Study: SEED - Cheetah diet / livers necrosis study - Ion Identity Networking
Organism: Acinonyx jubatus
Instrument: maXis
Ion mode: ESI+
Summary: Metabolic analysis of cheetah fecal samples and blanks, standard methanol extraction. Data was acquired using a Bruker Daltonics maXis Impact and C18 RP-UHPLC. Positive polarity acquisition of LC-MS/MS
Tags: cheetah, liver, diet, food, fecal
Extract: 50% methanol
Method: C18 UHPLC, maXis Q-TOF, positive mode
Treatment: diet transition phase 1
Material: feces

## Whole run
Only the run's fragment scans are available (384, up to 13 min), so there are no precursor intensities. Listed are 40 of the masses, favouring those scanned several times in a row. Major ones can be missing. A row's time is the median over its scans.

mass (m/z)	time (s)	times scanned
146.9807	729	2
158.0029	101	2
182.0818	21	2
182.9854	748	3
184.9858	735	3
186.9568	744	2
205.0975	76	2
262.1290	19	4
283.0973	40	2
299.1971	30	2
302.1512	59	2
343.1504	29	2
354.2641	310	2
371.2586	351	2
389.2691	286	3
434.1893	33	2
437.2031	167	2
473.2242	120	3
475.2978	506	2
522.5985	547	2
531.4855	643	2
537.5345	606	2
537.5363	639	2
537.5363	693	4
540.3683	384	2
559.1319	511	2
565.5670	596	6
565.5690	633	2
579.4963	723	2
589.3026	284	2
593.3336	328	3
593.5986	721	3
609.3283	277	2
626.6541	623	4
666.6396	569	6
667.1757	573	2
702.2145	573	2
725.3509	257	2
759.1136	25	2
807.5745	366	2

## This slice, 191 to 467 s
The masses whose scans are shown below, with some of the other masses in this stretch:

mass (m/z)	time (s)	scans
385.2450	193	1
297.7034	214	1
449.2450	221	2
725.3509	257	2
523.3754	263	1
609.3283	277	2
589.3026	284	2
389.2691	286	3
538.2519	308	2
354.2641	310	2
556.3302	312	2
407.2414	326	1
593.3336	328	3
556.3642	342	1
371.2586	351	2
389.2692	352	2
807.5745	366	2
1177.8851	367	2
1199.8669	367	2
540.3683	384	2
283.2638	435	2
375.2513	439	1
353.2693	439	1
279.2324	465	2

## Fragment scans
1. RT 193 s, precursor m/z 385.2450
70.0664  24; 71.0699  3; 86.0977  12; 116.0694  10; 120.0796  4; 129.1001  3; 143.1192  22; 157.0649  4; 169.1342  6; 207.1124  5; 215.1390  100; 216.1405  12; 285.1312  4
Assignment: Ion C18H33N4O5+, likely [M+H]+ of C18H32N4O5; structure open. Estimated probability 0.93. Class: Polypeptides. This scan alone may not settle the call.
Peak assignments: m/z 143.1192 C7H15N2O+; m/z 169.1342 C9H17N2O+; m/z 207.1124 C11H15N2O2+; m/z 215.1390 C10H19N2O3+
Ranked candidates for C18H32N4O5 [M+H]+: CC(C)CC(NC(=O)C1CCCN1C(=O)CNC(=O)C(N)C(C)C)C(=O)O (in silico) (4%); CCC(C)C(NC(=O)C1CCCN1C(=O)CNC(=O)C(N)C(C)C)C(=O)O (in silico) (3%); CCC(C)C(NC(=O)C1CCCN1C(=O)C(NC(=O)CN)C(C)C)C(=O)O (in silico) (3%); something else (90%)

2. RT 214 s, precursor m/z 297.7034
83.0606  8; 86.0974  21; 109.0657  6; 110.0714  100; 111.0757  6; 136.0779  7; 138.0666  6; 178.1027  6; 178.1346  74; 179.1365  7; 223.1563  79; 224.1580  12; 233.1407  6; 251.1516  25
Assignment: Small ions: 86.0974 C5H12N+, 83.0606 C4H7N2+. Often a marker: 86.0974 (leucine or isoleucine immonium); isomers are possible.

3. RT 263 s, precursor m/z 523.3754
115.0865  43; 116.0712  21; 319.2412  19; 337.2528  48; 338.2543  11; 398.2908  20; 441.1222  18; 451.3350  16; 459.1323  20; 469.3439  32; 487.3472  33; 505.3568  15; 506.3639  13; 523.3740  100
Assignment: Ion formula probably C29H51N2O6+.

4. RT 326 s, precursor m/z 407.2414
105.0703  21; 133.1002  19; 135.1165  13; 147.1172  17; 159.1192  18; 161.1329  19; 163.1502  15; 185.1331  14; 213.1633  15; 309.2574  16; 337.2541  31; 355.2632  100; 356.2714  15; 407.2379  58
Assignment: Small ions: 161.1329 C12H17+, 147.1172 C11H15+, 135.1165 C10H15+, 105.0703 C8H9+.

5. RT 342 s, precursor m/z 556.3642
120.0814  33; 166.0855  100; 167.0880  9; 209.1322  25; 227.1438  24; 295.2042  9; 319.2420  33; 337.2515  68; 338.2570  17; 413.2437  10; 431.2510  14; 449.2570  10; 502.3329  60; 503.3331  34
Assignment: Ion formula C33H50NO6+; adduct and structure open. This scan alone may not settle the call.

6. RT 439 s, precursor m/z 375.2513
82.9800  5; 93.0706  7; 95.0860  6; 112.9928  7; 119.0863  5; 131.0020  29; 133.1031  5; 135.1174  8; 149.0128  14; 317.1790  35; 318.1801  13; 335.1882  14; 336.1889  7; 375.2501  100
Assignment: Ion formula C21H36NaO4+; adduct and structure open. This ion alone may not settle the call.

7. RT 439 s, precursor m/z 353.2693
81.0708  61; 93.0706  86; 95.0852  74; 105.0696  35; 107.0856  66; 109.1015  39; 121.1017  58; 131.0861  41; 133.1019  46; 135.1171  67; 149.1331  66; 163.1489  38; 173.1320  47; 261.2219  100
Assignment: A weak lead: MG 18:3, C21H36O4, [M+H]+. Estimated probability 0.57.
Peak assignments: m/z 81.0708 C6H9+; m/z 93.0706 C7H9+; m/z 95.0852 C7H11+; m/z 105.0696 C8H9+; m/z 107.0856 C8H11+; m/z 109.1015 C8H13+; m/z 121.1017 C9H13+; m/z 131.0861 C10H11+; m/z 133.1019 C10H13+; m/z 135.1171 C10H15+; m/z 149.1331 C11H17+; m/z 163.1489 C12H19+; m/z 261.2219 C18H29O+ loss of C3H8O3

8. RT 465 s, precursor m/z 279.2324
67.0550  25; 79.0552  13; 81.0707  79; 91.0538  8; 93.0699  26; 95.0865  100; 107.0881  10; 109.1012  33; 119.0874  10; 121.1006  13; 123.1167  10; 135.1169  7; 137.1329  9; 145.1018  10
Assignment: Likely the lipid FA 18:3 (C18H30O2, [M+H]+). Estimated probability 0.81.
Peak assignments: m/z 67.0550 C5H7+; m/z 79.0552 C6H7+; m/z 81.0707 C6H9+; m/z 91.0538 C7H7+; m/z 93.0699 C7H9+; m/z 95.0865 C7H11+; m/z 109.1012 C8H13+; m/z 121.1006 C9H13+; m/z 123.1167 C9H15+; m/z 135.1169 C10H15+; m/z 137.1329 C10H17+; m/z 145.1018 C11H13+

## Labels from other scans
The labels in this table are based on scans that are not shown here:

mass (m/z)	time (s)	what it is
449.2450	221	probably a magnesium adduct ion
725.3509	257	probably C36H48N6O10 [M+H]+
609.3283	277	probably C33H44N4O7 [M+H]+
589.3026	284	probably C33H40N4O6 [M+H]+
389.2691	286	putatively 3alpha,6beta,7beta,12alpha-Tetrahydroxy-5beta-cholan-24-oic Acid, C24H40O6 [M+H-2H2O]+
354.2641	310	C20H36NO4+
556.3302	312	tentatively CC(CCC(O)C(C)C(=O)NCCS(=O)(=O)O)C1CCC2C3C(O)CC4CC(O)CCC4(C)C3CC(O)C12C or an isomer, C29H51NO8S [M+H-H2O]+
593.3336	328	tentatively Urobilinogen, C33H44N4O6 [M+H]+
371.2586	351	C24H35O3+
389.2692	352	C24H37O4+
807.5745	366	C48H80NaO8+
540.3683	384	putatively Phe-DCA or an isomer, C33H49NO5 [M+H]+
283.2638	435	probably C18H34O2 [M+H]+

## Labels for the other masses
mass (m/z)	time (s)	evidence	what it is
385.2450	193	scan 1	probably C18H32N4O5 [M+H]+
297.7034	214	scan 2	no label
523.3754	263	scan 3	tentatively C29H51N2O6+
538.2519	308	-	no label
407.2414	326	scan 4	no label
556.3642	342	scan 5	probably C33H50NO6+
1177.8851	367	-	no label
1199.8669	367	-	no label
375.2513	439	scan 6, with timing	probably [M+Na]+ of the molecule that gives 353.2693 (tentatively MG 18:3)
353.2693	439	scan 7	tentatively MG 18:3, C21H36O4 [M+H]+
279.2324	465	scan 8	likely FA 18:3, C18H30O2 [M+H]+

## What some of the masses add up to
- At 439 s, 2 masses probably come from one molecule, tentatively MG 18:3 (C21H36O4): 353.2693 [M+H]+ and 375.2513 [M+Na]+.